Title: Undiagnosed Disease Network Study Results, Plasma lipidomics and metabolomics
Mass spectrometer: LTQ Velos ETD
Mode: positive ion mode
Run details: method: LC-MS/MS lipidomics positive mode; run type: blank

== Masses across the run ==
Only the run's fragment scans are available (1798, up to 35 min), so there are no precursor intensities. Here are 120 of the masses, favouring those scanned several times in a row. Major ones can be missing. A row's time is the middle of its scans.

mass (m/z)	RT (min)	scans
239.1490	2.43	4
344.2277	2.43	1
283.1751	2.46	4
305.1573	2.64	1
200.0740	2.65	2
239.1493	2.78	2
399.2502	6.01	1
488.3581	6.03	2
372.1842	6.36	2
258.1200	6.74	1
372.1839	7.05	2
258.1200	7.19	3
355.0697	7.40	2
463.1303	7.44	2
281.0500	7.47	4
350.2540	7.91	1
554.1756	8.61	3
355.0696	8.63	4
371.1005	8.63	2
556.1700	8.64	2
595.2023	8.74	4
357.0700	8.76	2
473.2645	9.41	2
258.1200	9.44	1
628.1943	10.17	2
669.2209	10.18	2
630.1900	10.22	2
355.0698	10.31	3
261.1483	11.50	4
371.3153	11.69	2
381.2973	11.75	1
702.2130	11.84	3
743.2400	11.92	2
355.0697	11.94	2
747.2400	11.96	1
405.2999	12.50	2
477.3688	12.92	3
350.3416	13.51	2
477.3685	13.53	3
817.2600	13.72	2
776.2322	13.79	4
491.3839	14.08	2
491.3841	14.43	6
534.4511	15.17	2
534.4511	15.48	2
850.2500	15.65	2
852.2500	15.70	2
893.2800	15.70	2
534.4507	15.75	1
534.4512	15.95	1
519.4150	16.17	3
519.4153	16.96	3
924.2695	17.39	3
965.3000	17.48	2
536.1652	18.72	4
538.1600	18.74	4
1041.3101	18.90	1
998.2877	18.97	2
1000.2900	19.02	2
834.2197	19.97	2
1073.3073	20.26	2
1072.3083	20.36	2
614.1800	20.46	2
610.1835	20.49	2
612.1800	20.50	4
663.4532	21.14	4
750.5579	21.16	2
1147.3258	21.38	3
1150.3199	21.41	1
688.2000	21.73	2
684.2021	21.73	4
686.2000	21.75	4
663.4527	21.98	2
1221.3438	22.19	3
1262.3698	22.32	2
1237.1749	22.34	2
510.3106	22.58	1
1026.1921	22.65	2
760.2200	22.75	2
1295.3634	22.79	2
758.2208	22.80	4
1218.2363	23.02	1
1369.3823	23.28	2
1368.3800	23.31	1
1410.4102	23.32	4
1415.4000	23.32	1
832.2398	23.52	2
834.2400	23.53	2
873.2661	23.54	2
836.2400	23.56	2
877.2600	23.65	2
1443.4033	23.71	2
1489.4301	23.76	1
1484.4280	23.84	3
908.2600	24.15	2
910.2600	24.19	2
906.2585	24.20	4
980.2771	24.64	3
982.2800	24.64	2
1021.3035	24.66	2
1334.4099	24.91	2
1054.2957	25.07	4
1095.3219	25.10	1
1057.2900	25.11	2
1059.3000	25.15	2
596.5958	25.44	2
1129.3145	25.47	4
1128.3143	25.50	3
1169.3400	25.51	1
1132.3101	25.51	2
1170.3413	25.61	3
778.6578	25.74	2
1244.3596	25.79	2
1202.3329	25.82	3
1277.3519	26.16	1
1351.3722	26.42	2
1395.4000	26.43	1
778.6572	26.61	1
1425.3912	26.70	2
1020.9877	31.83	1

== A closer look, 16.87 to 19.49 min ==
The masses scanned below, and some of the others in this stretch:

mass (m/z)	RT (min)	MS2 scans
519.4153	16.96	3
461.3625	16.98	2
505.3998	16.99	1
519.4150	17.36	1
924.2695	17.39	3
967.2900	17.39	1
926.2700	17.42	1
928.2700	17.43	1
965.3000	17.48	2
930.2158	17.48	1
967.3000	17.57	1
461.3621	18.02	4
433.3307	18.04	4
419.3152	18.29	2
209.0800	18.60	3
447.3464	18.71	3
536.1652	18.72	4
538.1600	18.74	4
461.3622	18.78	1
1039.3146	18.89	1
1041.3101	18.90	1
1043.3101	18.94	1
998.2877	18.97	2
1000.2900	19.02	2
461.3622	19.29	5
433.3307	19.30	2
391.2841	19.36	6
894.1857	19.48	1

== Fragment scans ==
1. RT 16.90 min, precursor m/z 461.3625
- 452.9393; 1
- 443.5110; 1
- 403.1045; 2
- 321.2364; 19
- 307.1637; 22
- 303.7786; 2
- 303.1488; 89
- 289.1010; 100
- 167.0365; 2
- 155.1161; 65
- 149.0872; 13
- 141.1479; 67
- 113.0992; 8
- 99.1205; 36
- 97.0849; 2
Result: Tentative composition C29H49O4+. This scan alone may not settle the call. Much of the strong signal is not assigned to this ion.

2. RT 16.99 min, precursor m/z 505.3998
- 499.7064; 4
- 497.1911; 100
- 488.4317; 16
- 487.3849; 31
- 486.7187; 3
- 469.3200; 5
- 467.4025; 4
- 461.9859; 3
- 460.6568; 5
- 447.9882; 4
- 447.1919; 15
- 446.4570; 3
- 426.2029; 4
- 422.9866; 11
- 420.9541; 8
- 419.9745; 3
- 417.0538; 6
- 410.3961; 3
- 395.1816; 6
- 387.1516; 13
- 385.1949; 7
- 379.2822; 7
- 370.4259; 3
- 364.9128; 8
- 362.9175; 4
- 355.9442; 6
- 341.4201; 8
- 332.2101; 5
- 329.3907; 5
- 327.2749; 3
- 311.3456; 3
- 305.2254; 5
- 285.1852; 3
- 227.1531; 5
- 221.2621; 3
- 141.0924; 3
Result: Tentative composition C30H53N2O4+. This scan alone may not settle the call. Much of the strong signal is not assigned to this ion.

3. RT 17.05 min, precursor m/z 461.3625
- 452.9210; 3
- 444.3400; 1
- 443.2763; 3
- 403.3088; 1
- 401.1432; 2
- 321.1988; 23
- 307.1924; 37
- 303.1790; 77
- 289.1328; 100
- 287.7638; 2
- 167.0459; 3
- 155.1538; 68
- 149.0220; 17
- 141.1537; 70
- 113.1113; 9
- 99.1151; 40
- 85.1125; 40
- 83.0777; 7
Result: The ion is C29H49O4+. This scan alone may not settle the call. Much of the strong signal is not assigned to this ion.

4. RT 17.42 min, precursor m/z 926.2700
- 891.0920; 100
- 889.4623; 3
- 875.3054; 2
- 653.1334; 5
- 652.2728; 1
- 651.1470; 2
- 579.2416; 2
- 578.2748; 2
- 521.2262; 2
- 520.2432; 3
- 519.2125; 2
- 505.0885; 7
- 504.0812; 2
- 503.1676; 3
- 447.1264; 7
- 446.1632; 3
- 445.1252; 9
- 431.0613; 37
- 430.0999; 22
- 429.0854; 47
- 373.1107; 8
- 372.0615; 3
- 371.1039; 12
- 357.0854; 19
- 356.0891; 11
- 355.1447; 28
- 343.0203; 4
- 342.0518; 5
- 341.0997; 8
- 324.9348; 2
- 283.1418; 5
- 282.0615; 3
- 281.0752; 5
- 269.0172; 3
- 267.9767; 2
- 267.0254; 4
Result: Reads as siloxane background ion. This scan alone may not settle the call. Confidence 0.93.

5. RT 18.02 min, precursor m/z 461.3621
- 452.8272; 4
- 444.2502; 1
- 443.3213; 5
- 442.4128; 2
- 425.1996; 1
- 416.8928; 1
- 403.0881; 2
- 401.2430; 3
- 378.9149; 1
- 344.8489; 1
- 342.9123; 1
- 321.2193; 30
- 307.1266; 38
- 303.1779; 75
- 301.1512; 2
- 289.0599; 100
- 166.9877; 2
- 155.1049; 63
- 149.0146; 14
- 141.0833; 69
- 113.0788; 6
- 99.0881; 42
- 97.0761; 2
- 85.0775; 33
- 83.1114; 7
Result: The ion is C29H49O4+. This scan alone may not settle the call. Much of the strong signal is not assigned to this ion.

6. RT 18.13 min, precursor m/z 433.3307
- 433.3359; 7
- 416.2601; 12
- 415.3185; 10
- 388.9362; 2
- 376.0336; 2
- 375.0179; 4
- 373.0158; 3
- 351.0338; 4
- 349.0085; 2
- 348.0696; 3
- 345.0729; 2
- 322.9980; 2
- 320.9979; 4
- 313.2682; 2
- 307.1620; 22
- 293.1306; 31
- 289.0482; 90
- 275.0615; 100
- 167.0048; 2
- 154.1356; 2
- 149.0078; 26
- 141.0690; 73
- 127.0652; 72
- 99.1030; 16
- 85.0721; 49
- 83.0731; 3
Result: Tentative composition C27H45O4+. This scan alone may not settle the call. Much of the strong signal is not assigned to this ion.

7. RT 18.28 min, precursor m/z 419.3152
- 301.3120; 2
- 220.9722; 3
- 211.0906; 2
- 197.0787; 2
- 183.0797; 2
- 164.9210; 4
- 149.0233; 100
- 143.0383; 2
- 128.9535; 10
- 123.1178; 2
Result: The ion is C26H43O4+. Confidence 0.95. Likely class: Benzene and substituted derivatives.
Peaks:
  m/z 149.0233 C8H5O3+
Ranked candidates for C26H42O4 [M+H]+:
  Diisononyl phthalate, CC(C)CCCCCCOC(=O)c1ccccc1C(=O)OCCCCCCC(C)C: 0.13
  Octyl decyl phthalate, CCCCCCCCCCOC(=O)c1ccccc1C(=O)OCCCCCCCC: 0.04
  Dinonyl phthalate, CCCCCCCCCOC(=O)c1ccccc1C(=O)OCCCCCCCCC: 0.03
  not listed: 0.80

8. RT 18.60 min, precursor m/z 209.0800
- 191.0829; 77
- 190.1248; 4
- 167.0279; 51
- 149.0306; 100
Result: Tentative composition C11H13O4+. This scan alone may not settle the call. Much of the strong signal is not assigned to this ion.

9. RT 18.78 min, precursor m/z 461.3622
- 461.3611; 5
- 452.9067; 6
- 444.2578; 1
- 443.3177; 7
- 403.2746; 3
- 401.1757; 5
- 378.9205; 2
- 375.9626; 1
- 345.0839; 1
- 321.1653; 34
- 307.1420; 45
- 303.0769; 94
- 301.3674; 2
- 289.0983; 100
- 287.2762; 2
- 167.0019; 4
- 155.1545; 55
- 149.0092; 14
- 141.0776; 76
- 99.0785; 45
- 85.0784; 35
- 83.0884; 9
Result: Tentative composition C29H49O4+. This scan alone may not settle the call. Much of the strong signal is not assigned to this ion.

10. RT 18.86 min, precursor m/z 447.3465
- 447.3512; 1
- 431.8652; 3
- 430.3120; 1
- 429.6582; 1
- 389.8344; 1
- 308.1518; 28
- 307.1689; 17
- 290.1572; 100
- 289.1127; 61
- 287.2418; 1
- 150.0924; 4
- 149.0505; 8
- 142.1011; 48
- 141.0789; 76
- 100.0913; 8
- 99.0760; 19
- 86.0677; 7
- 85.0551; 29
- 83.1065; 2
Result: Tentative composition C28H47O4+. This scan alone may not settle the call. Much of the strong signal is not assigned to this ion.

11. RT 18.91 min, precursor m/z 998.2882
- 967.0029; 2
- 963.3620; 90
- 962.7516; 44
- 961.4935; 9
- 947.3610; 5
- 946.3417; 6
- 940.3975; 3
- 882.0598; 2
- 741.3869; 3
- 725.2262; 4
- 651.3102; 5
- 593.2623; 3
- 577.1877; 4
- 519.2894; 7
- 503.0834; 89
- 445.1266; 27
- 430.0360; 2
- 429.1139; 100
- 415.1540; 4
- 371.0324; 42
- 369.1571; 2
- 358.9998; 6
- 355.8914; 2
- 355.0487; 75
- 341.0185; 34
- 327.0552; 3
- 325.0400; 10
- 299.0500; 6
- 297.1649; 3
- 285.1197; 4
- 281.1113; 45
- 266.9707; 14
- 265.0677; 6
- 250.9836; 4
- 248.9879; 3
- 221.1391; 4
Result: Reads as siloxane background ion. This scan alone may not settle the call. Confidence 0.93.

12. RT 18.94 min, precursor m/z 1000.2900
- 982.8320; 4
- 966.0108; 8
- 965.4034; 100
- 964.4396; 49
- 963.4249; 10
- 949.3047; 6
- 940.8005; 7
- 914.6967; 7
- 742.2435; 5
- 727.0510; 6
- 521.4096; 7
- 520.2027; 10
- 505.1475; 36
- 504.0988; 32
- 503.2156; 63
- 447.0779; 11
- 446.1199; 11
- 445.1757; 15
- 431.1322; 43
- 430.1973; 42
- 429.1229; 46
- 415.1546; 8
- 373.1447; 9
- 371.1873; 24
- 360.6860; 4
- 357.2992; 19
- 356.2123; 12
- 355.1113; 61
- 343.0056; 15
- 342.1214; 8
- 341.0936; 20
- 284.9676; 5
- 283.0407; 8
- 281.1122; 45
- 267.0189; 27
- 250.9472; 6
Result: Reads as siloxane background ion. This scan alone may not settle the call. Confidence 0.92.

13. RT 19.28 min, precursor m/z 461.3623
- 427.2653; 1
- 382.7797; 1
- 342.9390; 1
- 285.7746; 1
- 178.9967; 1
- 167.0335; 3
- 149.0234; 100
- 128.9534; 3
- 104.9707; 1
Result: The ion is C29H49O4+. Confidence 0.96. Likely class: Benzene and substituted derivatives.
Peaks:
  m/z 149.0234 C8H5O3+

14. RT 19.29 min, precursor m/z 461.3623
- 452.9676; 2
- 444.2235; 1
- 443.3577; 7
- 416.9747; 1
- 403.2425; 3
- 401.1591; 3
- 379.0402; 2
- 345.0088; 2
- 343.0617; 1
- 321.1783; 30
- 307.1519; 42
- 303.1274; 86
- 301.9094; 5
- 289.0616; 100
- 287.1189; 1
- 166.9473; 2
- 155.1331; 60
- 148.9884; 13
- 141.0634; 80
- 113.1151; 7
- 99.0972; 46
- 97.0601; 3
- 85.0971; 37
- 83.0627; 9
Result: The ion is C29H49O4+. This scan alone may not settle the call. Much of the strong signal is not assigned to this ion.

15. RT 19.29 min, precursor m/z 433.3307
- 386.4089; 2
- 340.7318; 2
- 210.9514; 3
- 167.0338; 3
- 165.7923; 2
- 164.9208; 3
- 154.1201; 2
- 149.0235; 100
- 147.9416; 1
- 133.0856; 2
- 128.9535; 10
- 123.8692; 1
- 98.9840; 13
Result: Tentative composition C27H45O4+. Confidence 0.58.
Peaks:
  m/z 149.0235 C8H5O3+
Ranked candidates for C27H44O4 [M+H]+:
  2-O-decyl 1-O-nonyl benzene-1,2-dicarboxylate, CCCCCCCCCCOC(=O)c1ccccc1C(=O)OCCCCCCCCC: 0.16
  not listed: 0.84

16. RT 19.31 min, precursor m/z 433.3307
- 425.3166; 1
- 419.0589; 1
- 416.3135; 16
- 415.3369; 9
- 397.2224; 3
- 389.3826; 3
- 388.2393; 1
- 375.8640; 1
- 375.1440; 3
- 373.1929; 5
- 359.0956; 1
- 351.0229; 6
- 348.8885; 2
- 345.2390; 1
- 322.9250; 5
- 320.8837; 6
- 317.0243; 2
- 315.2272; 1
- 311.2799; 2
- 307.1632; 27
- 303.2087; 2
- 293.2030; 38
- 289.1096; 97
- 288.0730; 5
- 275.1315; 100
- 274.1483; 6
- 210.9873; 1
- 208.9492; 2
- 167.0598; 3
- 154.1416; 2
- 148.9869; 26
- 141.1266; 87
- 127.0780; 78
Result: Tentative composition C27H45O4+. Much of the strong signal is not assigned to this ion.

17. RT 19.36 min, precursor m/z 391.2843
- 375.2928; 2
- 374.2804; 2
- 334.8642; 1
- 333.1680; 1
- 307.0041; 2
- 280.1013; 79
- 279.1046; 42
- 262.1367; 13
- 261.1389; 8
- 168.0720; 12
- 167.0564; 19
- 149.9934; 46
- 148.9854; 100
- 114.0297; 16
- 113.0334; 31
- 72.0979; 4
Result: Tentative composition C24H39O4+. This scan alone may not settle the call. Much of the strong signal is not assigned to this ion.

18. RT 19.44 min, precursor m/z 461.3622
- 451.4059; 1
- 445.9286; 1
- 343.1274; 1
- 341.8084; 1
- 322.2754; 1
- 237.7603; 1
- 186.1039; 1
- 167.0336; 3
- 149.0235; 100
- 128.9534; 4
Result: The ion is C29H49O4+. Confidence 0.96. Likely class: Benzene and substituted derivatives.
Peaks:
  m/z 149.0235 C8H5O3+

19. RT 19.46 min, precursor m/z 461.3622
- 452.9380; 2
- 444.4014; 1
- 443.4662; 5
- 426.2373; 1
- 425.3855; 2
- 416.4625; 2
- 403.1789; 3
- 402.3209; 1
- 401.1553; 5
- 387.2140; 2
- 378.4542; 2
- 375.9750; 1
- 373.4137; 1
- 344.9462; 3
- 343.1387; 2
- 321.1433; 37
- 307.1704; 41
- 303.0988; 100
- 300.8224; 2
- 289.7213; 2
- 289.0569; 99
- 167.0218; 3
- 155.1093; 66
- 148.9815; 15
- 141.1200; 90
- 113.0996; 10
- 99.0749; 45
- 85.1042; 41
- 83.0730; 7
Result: The ion is C29H49O4+. This scan alone may not settle the call. Much of the strong signal is not assigned to this ion.

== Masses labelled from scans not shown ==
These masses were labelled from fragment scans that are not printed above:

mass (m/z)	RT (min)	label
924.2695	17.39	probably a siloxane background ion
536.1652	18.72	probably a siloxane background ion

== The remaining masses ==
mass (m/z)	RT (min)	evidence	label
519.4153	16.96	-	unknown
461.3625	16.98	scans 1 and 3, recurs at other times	tentatively C29H49O4+ (the spectrum may be mixed) (perhaps background, or a peak's tail)
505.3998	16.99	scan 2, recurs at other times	tentatively C30H53N2O4+ (the spectrum may be mixed) (perhaps background, or a peak's tail)
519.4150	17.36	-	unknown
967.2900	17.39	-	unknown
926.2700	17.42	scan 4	probably a siloxane background ion
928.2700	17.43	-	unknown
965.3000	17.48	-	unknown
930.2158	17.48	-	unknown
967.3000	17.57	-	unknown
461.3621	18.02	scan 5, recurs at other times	probably C29H49O4+ (the spectrum may be mixed) (perhaps background, or a peak's tail)
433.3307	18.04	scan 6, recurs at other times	tentatively C27H45O4+ (the spectrum may be mixed) (perhaps background, or a peak's tail)
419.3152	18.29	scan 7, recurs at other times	C26H43O4+ (perhaps background, or a peak's tail)
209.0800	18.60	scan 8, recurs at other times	tentatively C11H13O4+ (the spectrum may be mixed) (perhaps background, or a peak's tail)
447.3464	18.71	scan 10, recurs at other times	tentatively C28H47O4+ (the spectrum may be mixed) (perhaps background, or a peak's tail)
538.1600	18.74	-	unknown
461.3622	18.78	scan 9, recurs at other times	tentatively C29H49O4+ (the spectrum may be mixed) (perhaps background, or a peak's tail)
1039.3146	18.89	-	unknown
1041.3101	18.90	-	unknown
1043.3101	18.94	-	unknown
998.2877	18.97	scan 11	probably a siloxane background ion
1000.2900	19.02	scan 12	probably a siloxane background ion
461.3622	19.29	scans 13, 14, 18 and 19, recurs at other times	C29H49O4+ (perhaps background, or a peak's tail)
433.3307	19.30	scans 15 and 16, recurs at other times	tentatively C27H45O4+ (perhaps background, or a peak's tail)
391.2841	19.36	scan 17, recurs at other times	tentatively C24H39O4+ (the spectrum may be mixed) (perhaps background, or a peak's tail)
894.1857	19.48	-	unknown